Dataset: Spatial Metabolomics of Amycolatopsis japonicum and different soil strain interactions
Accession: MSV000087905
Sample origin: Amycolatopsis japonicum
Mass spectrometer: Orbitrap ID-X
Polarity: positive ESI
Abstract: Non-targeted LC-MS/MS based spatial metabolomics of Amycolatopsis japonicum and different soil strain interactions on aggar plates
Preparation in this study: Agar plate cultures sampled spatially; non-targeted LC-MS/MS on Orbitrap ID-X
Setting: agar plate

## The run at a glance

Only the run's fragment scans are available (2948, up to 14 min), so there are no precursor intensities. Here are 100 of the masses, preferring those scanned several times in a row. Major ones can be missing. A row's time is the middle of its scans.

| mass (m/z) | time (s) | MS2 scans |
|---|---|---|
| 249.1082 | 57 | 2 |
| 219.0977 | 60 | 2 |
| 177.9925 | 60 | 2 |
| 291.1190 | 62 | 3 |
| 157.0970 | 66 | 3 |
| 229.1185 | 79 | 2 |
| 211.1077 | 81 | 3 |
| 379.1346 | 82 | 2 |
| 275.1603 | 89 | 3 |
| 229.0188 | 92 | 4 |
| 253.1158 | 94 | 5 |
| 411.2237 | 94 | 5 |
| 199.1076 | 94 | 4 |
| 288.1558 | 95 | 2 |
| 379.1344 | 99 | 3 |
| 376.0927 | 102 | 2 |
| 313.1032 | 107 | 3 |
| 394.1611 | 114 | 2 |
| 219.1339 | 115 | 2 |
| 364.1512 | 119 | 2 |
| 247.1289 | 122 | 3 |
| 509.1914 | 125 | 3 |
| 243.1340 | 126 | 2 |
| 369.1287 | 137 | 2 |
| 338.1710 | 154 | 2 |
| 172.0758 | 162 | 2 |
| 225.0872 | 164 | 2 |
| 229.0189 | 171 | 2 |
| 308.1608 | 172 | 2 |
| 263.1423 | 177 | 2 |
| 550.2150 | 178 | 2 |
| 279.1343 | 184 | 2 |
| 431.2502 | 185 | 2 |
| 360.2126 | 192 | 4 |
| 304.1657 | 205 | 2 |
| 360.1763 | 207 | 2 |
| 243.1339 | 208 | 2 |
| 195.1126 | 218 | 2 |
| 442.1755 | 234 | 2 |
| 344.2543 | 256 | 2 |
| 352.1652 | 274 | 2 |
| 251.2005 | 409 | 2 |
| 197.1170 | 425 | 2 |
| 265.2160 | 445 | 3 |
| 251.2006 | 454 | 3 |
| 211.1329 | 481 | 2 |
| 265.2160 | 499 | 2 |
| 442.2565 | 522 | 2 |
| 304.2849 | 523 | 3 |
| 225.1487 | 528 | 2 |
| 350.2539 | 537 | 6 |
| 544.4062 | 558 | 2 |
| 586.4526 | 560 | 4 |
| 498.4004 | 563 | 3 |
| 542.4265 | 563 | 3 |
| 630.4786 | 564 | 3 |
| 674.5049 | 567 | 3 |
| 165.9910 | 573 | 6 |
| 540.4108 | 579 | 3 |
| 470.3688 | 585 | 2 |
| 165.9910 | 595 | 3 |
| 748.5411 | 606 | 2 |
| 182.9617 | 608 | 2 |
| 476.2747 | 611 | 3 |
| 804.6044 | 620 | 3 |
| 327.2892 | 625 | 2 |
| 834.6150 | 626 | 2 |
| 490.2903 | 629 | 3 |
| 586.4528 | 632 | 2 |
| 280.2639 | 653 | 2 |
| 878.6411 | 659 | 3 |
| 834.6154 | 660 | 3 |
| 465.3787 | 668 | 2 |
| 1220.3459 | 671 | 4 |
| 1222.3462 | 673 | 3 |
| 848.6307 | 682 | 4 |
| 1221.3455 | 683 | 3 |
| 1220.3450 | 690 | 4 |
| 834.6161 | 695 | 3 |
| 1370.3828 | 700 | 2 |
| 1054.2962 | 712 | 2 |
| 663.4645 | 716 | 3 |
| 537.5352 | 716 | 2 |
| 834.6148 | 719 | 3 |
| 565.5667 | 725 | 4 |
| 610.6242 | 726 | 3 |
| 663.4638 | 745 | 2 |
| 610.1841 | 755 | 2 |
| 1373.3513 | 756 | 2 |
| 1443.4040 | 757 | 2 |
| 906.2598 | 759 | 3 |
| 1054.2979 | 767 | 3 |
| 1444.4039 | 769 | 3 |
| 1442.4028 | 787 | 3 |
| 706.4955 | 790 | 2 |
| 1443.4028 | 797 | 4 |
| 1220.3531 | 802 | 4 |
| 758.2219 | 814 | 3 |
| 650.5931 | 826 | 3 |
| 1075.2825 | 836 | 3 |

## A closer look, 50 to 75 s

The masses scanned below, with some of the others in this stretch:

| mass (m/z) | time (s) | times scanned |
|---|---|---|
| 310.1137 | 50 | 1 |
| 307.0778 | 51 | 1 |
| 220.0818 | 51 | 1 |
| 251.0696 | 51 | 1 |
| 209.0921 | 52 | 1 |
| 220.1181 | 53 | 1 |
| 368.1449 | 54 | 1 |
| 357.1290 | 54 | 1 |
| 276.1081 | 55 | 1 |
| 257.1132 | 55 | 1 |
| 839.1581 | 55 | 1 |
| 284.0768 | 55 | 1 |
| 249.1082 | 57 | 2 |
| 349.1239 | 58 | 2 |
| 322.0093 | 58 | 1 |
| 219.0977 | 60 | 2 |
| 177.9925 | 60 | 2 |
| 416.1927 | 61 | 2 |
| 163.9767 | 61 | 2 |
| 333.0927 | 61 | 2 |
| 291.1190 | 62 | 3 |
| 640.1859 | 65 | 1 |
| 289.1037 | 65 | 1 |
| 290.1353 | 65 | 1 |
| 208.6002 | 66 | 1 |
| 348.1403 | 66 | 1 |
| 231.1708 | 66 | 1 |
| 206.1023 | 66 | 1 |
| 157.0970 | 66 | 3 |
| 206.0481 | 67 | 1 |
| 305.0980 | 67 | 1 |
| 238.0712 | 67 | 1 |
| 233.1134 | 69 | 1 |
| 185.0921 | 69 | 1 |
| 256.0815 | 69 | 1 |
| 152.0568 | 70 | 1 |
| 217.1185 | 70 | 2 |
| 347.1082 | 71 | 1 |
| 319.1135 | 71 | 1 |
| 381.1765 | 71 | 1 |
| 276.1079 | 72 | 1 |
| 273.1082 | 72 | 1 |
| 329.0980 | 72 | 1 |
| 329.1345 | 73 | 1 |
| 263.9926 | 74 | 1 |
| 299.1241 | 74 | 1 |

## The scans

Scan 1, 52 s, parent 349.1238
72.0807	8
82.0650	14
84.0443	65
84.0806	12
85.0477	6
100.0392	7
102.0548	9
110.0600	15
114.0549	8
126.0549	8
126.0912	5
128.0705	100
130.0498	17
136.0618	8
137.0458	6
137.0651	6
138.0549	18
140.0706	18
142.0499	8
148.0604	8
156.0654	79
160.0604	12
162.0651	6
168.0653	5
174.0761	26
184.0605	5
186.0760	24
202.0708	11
Likely formula C13H20N2O9 ([M+H]+, ion C13H21N2O9+).
Fragment ions:
72.0807 = C4H10N+
82.0650 = C5H8N+
84.0443 = C4H6NO+
84.0806 = C5H10N+
100.0392 = C4H6NO2+
102.0548 = C4H8NO2+
110.0600 = C6H8NO+
114.0549 = C5H8NO2+
126.0549 = C6H8NO2+
126.0912 = C7H12NO+
128.0705 = C6H10NO2+
130.0498 = C5H8NO3+
138.0549 = C7H8NO2+
140.0706 = C7H10NO2+
142.0499 = C6H8NO3+
148.0604 = C5H10NO4+
156.0654 = C7H10NO3+
160.0604 = C6H10NO4+
168.0653 = C8H10NO3+
174.0761 = C7H12NO4+
184.0605 = C8H10NO4+
186.0760 = C8H12NO4+
202.0708 = C8H12NO5+

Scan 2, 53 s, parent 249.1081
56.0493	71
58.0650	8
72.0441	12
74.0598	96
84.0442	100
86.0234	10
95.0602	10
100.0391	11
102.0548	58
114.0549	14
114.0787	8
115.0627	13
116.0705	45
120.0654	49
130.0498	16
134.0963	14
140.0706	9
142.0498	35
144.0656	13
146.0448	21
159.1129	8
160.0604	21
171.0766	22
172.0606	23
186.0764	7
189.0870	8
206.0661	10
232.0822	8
Likely formula C9H16N2O6 ([M+H]+, ion C9H17N2O6+).
Fragment ions:
56.0493 = C3H6N+
58.0650 = C3H8N+
72.0441 = C3H6NO+
74.0598 = C3H8NO+
84.0442 = C4H6NO+
86.0234 = C3H4NO2+
95.0602 = C5H7N2+
100.0391 = C4H6NO2+
102.0548 = C4H8NO2+
114.0549 = C5H8NO2+
116.0705 = C5H10NO2+
120.0654 = C4H10NO3+
130.0498 = C5H8NO3+
140.0706 = C7H10NO2+
142.0498 = C6H8NO3+
144.0656 = C6H10NO3+
146.0448 = C5H8NO4+
159.1129 = C7H15N2O2+
160.0604 = C6H10NO4+
171.0766 = C7H11N2O3+
172.0606 = C7H10NO4+
186.0764 = C8H12NO4+
189.0870 = C7H13N2O4+
206.0661 = C7H12NO6+

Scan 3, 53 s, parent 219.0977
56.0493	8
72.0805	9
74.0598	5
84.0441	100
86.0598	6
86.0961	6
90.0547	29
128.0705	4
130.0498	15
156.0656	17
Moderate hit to Gamma-Glutamylalanine, CC(NC(=O)CCC(N)C(=O)O)C(=O)O; C8H14N2O5 as [M+H]+. The formula is firmer than the structure.
Fragment ions:
56.0493 = C3H6N+
84.0441 = C4H6NO+
90.0547 = C3H8NO2+
128.0705 = C6H10NO2+
130.0498 = C5H8NO3+
156.0656 = C7H10NO3+

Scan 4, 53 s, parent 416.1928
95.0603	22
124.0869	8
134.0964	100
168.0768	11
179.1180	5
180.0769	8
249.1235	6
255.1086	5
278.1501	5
Best ion formula, uncertain: C20H26N5O5+.
Fragment ions:
95.0603 = C5H7N2+
124.0869 = C6H10N3+
134.0964 = C9H12N+
168.0768 = C7H10N3O2+
179.1180 = C10H15N2O+
180.0769 = C8H10N3O2+
249.1235 = C13H17N2O3+
255.1086 = C10H15N4O4+
278.1501 = C14H20N3O3+

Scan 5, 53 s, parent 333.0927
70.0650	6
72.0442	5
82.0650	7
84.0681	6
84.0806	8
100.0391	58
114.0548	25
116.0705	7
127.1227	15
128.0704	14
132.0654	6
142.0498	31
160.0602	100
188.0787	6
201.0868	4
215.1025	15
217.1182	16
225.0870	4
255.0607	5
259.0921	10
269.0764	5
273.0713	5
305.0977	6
Likely formula C12H16N2O9 ([M+H]+, ion C12H17N2O9+).
Fragment ions:
70.0650 = C4H8N+
72.0442 = C3H6NO+
82.0650 = C5H8N+
84.0806 = C5H10N+
100.0391 = C4H6NO2+
114.0548 = C5H8NO2+
116.0705 = C5H10NO2+
128.0704 = C6H10NO2+
132.0654 = C5H10NO3+
142.0498 = C6H8NO3+
160.0602 = C6H10NO4+
201.0868 = C8H13N2O4+
215.1025 = C9H15N2O4+
217.1182 = C9H17N2O4+
225.0870 = C10H13N2O4+
255.0607 = C10H11N2O6+
259.0921 = C10H15N2O6+
269.0764 = C11H13N2O6+
273.0713 = C10H13N2O7+
305.0977 = C11H17N2O8+
Structure candidates for C12H16N2O9 [M+H]+, most likely first:
O=C(O)CC(C(=O)O)N1CCN(C(CC(=O)O)C(=O)O)C(=O)C1 (in silico), p=0.20
none of these, p=0.80

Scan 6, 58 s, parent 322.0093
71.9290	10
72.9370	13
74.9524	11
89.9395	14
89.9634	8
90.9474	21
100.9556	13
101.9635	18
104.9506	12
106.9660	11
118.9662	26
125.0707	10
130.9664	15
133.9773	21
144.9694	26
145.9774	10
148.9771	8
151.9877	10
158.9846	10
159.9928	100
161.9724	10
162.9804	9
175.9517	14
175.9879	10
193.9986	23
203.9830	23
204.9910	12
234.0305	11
Reads as inorganic or metal-containing ion.

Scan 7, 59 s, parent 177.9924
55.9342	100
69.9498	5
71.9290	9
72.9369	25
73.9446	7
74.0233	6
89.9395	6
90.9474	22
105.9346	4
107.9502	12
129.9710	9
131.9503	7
Reads as inorganic or metal-containing ion.

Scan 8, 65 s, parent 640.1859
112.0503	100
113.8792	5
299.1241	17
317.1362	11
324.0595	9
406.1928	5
Likely formula C22H34N5O15P ([M+H]+, ion C22H35N5O15P+).
Fragment ions:
112.0503 = C4H6N3O+
Structure candidates for C22H34N5O15P [M+H]+, most likely first:
CMP-pseudaminic acid, CC(=O)NC(C(C)O)C1OC(OP(=O)(O)OCC2OC(n3ccc(N)nc3=O)C(O)C2O)(C(=O)O)CC(O)C1NC(C)=O, p=0.48
CC(=O)NC(C(C)O)C1OC(OC2C(O)C(COP(=O)(O)O)OC2n2ccc(N)nc2=O)(C(=O)O)CC(O)C1NC(C)=O, p=0.05
CC(=O)NC(C(C)O)C1OC(OC2C(COP(=O)(O)O)OC(n3ccc(N)nc3=O)C2O)(C(=O)O)CC(O)C1NC(C)=O, p=0.03
none of these, p=0.44

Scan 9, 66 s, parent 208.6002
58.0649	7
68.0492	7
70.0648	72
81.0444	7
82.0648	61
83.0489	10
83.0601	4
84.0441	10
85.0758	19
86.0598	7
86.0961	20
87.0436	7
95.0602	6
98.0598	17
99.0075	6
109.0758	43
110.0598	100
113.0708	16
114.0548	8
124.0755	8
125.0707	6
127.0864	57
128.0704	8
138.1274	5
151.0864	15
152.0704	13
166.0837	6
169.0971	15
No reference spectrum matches. Formula: undetermined.

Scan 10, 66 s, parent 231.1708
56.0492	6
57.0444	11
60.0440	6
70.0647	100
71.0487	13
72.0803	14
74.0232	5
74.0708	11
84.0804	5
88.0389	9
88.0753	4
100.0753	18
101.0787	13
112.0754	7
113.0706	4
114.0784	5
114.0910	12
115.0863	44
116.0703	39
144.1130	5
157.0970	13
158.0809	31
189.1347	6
Likely formula C11H22N2O3 ([M+H]+, ion C11H23N2O3+).
Fragment ions:
56.0492 = C3H6N+
57.0444 = C2H5N2+
60.0440 = C2H6NO+
70.0647 = C4H8N+
71.0487 = C4H7O+
72.0803 = C4H10N+
74.0232 = C2H4NO2+
84.0804 = C5H10N+
88.0389 = C3H6NO2+
88.0753 = C4H10NO+
100.0753 = C5H10NO+
112.0754 = C6H10NO+
113.0706 = C5H9N2O+
114.0910 = C6H12NO+
115.0863 = C5H11N2O+
116.0703 = C5H10NO2+
157.0970 = C7H13N2O2+
158.0809 = C7H12NO3+

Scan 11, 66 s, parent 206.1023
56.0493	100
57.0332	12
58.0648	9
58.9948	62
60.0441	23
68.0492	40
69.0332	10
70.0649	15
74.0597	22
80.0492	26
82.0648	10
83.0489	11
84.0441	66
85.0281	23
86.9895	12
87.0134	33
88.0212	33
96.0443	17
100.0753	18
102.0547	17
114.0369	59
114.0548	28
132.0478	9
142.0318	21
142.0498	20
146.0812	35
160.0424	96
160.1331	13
The ion is C8H16NO5+.
Fragment ions:
56.0493 = C3H6N+
57.0332 = C3H5O+
58.0648 = C3H8N+
60.0441 = C2H6NO+
68.0492 = C4H6N+
69.0332 = C4H5O+
70.0649 = C4H8N+
74.0597 = C3H8NO+
80.0492 = C5H6N+
82.0648 = C5H8N+
83.0489 = C5H7O+
84.0441 = C4H6NO+
85.0281 = C4H5O2+
96.0443 = C5H6NO+
100.0753 = C5H10NO+
102.0547 = C4H8NO2+
114.0548 = C5H8NO2+
142.0498 = C6H8NO3+
146.0812 = C6H12NO3+
Structure candidates for C8H15NO5 [M+H]+, most likely first:
2-(Acetylamino)-2,6-Dideoxy-Alpha-Galactopyranose, CC(=O)NC1C(O)OC(C)C(O)C1O, p=0.25
1-Deoxy-N-acetylglucosamine, CC(=O)NC1COC(CO)C(O)C1O, p=0.03
none of these, p=0.72

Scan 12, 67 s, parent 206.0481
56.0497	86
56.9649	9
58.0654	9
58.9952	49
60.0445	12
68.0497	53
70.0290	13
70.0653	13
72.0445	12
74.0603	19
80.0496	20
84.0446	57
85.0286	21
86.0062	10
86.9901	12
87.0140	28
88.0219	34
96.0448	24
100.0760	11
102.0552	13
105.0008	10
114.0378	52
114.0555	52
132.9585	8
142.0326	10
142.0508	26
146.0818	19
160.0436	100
Likely formula C7H11NO4S ([M+H]+, ion C7H12NO4S+).
Fragment ions:
56.0497 = C3H6N+
58.0654 = C3H8N+
58.9952 = C2H3S+
60.0445 = C2H6NO+
68.0497 = C4H6N+
70.0290 = C3H4NO+
70.0653 = C4H8N+
72.0445 = C3H6NO+
74.0603 = C3H8NO+
80.0496 = C5H6N+
84.0446 = C4H6NO+
85.0286 = C4H5O2+
86.0062 = C3H4NS+
86.9901 = C3H3OS+
88.0219 = C3H6NS+
96.0448 = C5H6NO+
100.0760 = C5H10NO+
102.0552 = C4H8NO2+
105.0008 = C3H5O2S+
114.0378 = C5H8NS+
114.0555 = C5H8NO2+
132.9585 = C3HO4S+
142.0326 = C6H8NOS+
146.0818 = C6H12NO3+

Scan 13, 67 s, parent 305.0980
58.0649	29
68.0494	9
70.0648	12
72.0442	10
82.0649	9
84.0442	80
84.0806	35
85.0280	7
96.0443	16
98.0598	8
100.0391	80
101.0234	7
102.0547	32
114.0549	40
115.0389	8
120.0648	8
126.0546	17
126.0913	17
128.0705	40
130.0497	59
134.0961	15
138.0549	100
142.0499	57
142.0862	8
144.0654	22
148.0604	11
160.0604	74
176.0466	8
Likely formula C11H16N2O8 ([M+H]+, ion C11H17N2O8+).
Fragment ions:
58.0649 = C3H8N+
68.0494 = C4H6N+
70.0648 = C4H8N+
72.0442 = C3H6NO+
82.0649 = C5H8N+
84.0442 = C4H6NO+
84.0806 = C5H10N+
85.0280 = C4H5O2+
96.0443 = C5H6NO+
98.0598 = C5H8NO+
100.0391 = C4H6NO2+
101.0234 = C4H5O3+
102.0547 = C4H8NO2+
114.0549 = C5H8NO2+
115.0389 = C5H7O3+
120.0648 = C4H10NO3+
126.0546 = C6H8NO2+
126.0913 = C7H12NO+
128.0705 = C6H10NO2+
130.0497 = C5H8NO3+
134.0961 = C9H12N+
138.0549 = C7H8NO2+
142.0499 = C6H8NO3+
142.0862 = C7H12NO2+
144.0654 = C6H10NO3+
148.0604 = C5H10NO4+
160.0604 = C6H10NO4+

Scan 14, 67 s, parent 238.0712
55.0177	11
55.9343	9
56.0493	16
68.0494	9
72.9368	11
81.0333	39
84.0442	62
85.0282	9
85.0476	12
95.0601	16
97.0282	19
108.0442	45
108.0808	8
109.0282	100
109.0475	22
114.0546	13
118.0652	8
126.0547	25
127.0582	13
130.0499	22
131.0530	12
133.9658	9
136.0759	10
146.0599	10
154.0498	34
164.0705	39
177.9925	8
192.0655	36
Likely formula C11H11NO5 ([M+H]+, ion C11H12NO5+).
Fragment ions:
55.0177 = C3H3O+
56.0493 = C3H6N+
68.0494 = C4H6N+
81.0333 = C5H5O+
84.0442 = C4H6NO+
85.0282 = C4H5O2+
97.0282 = C5H5O2+
108.0442 = C6H6NO+
108.0808 = C7H10N+
109.0282 = C6H5O2+
114.0546 = C5H8NO2+
118.0652 = C8H8N+
126.0547 = C6H8NO2+
130.0499 = C5H8NO3+
136.0759 = C8H10NO+
146.0599 = C9H8NO+
154.0498 = C7H8NO3+
164.0705 = C9H10NO2+
192.0655 = C10H10NO3+
Structure candidates for C11H11NO5 [M+H]+, most likely first:
O=C(CN1C(=O)CCC1C(=O)O)c1ccco1, p=0.38
none of these, p=0.62

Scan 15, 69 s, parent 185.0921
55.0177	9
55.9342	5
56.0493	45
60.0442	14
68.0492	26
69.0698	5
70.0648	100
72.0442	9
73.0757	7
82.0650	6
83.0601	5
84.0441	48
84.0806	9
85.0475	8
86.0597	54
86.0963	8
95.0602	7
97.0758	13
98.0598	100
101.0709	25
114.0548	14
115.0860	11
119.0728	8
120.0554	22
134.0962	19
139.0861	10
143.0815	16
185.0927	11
The ion is C8H13N2O3+.
Fragment ions:
55.0177 = C3H3O+
56.0493 = C3H6N+
60.0442 = C2H6NO+
68.0492 = C4H6N+
69.0698 = C5H9+
70.0648 = C4H8N+
72.0442 = C3H6NO+
73.0757 = C3H9N2+
82.0650 = C5H8N+
83.0601 = C4H7N2+
84.0441 = C4H6NO+
84.0806 = C5H10N+
86.0597 = C4H8NO+
86.0963 = C5H12N+
95.0602 = C5H7N2+
97.0758 = C5H9N2+
98.0598 = C5H8NO+
101.0709 = C4H9N2O+
114.0548 = C5H8NO2+
115.0860 = C5H11N2O+
139.0861 = C7H11N2O+
143.0815 = C6H11N2O2+
185.0927 = C8H13N2O3+ precursor

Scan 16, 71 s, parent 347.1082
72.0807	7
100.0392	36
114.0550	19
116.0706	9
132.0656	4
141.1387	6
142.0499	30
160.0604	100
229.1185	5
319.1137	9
Best ion formula, uncertain: C13H19N2O9+.
Fragment ions:
72.0807 = C4H10N+
100.0392 = C4H6NO2+
114.0550 = C5H8NO2+
116.0706 = C5H10NO2+
132.0656 = C5H10NO3+
142.0499 = C6H8NO3+
160.0604 = C6H10NO4+
229.1185 = C10H17N2O4+
319.1137 = C12H19N2O8+

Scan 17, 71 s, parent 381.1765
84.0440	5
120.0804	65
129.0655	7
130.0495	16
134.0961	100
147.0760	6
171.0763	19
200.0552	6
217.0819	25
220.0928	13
Likely formula C17H24N4O6 ([M+H]+, ion C17H25N4O6+).
Fragment ions:
84.0440 = C4H6NO+
120.0804 = C8H10N+
129.0655 = C5H9N2O2+
130.0495 = C5H8NO3+
134.0961 = C9H12N+
147.0760 = C5H11N2O3+
171.0763 = C7H11N2O3+
200.0552 = C8H10NO5+
217.0819 = C8H13N2O5+
220.0928 = C7H14N3O5+

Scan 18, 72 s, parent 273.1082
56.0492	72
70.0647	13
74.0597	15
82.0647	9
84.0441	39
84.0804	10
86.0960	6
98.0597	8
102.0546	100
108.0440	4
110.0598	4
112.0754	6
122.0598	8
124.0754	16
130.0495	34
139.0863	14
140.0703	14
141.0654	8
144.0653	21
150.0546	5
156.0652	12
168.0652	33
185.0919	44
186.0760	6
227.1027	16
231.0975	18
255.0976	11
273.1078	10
The ion is C11H17N2O6+.
Fragment ions:
56.0492 = C3H6N+
70.0647 = C4H8N+
74.0597 = C3H8NO+
82.0647 = C5H8N+
84.0441 = C4H6NO+
84.0804 = C5H10N+
86.0960 = C5H12N+
98.0597 = C5H8NO+
102.0546 = C4H8NO2+
108.0440 = C6H6NO+
110.0598 = C6H8NO+
112.0754 = C6H10NO+
122.0598 = C7H8NO+
124.0754 = C7H10NO+
130.0495 = C5H8NO3+
139.0863 = C7H11N2O+
140.0703 = C7H10NO2+
141.0654 = C6H9N2O2+
144.0653 = C6H10NO3+
150.0546 = C8H8NO2+
156.0652 = C7H10NO3+
168.0652 = C8H10NO3+
185.0919 = C8H13N2O3+
186.0760 = C8H12NO4+
227.1027 = C10H15N2O4+
231.0975 = C9H15N2O5+
255.0976 = C11H15N2O5+
273.1078 = C11H17N2O6+ precursor

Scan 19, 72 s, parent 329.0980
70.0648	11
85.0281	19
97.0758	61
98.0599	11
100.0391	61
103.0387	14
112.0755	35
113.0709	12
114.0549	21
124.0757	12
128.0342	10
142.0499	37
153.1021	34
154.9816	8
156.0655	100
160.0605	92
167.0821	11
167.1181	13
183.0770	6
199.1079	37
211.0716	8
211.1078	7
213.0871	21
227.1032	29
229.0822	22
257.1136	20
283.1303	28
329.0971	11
Best ion formula, uncertain: C13H17N2O8+.
Fragment ions:
70.0648 = C4H8N+
85.0281 = C4H5O2+
97.0758 = C5H9N2+
98.0599 = C5H8NO+
100.0391 = C4H6NO2+
103.0387 = C4H7O3+
112.0755 = C6H10NO+
113.0709 = C5H9N2O+
114.0549 = C5H8NO2+
124.0757 = C7H10NO+
128.0342 = C5H6NO3+
142.0499 = C6H8NO3+
153.1021 = C8H13N2O+
156.0655 = C7H10NO3+
160.0605 = C6H10NO4+
167.0821 = C8H11N2O2+
167.1181 = C9H15N2O+
183.0770 = C8H11N2O3+
199.1079 = C9H15N2O3+
211.0716 = C9H11N2O4+
211.1078 = C10H15N2O3+
213.0871 = C9H13N2O4+
227.1032 = C10H15N2O4+
229.0822 = C9H13N2O5+
257.1136 = C11H17N2O5+
329.0971 = C13H17N2O8+ precursor
Structure candidates, most likely first:
O=C(O)CCC(C(=O)O)N(CCN(CC(=O)O)CC(=O)O)CC(=O)O as [M+H-2H2O]+, p=0.26
CC=C1NC(=O)COC(=O)CNC(=O)COC(=O)C(C)OC1=O as [M+H]+ (in silico), p=0.04
none of these, p=0.70

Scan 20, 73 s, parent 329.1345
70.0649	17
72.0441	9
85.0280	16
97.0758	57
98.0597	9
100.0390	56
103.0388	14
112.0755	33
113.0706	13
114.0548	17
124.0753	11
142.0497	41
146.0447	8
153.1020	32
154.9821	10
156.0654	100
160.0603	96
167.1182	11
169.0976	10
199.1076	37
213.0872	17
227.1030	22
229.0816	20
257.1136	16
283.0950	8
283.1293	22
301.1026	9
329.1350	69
The ion is C14H21N2O7+.
Fragment ions:
70.0649 = C4H8N+
72.0441 = C3H6NO+
85.0280 = C4H5O2+
97.0758 = C5H9N2+
98.0597 = C5H8NO+
100.0390 = C4H6NO2+
103.0388 = C4H7O3+
112.0755 = C6H10NO+
113.0706 = C5H9N2O+
114.0548 = C5H8NO2+
124.0753 = C7H10NO+
142.0497 = C6H8NO3+
146.0447 = C5H8NO4+
153.1020 = C8H13N2O+
156.0654 = C7H10NO3+
160.0603 = C6H10NO4+
167.1182 = C9H15N2O+
169.0976 = C8H13N2O2+
199.1076 = C9H15N2O3+
213.0872 = C9H13N2O4+
227.1030 = C10H15N2O4+
229.0816 = C9H13N2O5+
257.1136 = C11H17N2O5+
301.1026 = C12H17N2O7+
329.1350 = C14H21N2O7+ precursor

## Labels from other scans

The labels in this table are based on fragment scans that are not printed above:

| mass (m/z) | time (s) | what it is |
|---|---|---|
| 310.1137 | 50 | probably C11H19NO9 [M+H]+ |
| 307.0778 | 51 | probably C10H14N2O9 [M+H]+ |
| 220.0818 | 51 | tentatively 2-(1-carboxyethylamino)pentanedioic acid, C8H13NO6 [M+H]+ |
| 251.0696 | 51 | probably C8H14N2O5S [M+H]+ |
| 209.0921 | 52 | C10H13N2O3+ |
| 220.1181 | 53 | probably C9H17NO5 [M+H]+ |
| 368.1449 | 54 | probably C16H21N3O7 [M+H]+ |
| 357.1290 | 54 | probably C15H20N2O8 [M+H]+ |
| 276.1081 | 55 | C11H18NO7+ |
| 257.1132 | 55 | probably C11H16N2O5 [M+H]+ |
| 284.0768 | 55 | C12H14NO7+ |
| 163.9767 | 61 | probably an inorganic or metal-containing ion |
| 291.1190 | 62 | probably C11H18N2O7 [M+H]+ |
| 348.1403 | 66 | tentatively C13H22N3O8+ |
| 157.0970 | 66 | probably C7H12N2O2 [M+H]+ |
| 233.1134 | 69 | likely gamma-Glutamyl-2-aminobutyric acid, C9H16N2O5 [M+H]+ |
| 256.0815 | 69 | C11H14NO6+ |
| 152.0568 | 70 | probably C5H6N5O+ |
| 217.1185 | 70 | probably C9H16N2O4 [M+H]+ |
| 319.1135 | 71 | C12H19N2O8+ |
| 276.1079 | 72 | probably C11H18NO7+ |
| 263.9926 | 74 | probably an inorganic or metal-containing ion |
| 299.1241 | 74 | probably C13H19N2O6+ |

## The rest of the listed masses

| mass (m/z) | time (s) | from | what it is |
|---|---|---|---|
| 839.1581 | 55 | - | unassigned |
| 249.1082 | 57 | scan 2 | probably C9H16N2O6 [M+H]+ |
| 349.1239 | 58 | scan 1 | probably C13H20N2O9 [M+H]+ |
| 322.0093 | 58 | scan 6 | probably an inorganic or metal-containing ion |
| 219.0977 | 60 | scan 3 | tentatively Gamma-Glutamylalanine or an isomer, C8H14N2O5 [M+H]+ |
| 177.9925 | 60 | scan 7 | probably an inorganic or metal-containing ion |
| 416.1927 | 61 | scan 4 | tentatively C20H26N5O5+ |
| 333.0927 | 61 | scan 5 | probably C12H16N2O9 [M+H]+ |
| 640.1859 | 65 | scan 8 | probably C22H34N5O15P [M+H]+ |
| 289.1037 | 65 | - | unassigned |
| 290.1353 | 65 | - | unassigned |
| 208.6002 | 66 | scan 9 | unassigned |
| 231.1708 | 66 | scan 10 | probably C11H22N2O3 [M+H]+ |
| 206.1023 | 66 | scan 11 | C8H16NO5+ |
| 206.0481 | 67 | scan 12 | probably C7H11NO4S [M+H]+ |
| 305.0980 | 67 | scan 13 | probably C11H16N2O8 [M+H]+ |
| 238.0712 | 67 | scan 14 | probably C11H11NO5 [M+H]+ |
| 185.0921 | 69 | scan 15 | C8H13N2O3+ |
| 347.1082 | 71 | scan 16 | tentatively C13H19N2O9+ |
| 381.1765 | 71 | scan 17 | probably C17H24N4O6 [M+H]+ |
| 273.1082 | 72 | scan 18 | C11H17N2O6+ |
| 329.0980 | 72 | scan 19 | tentatively C13H17N2O8+ |
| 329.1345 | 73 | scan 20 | C14H21N2O7+ |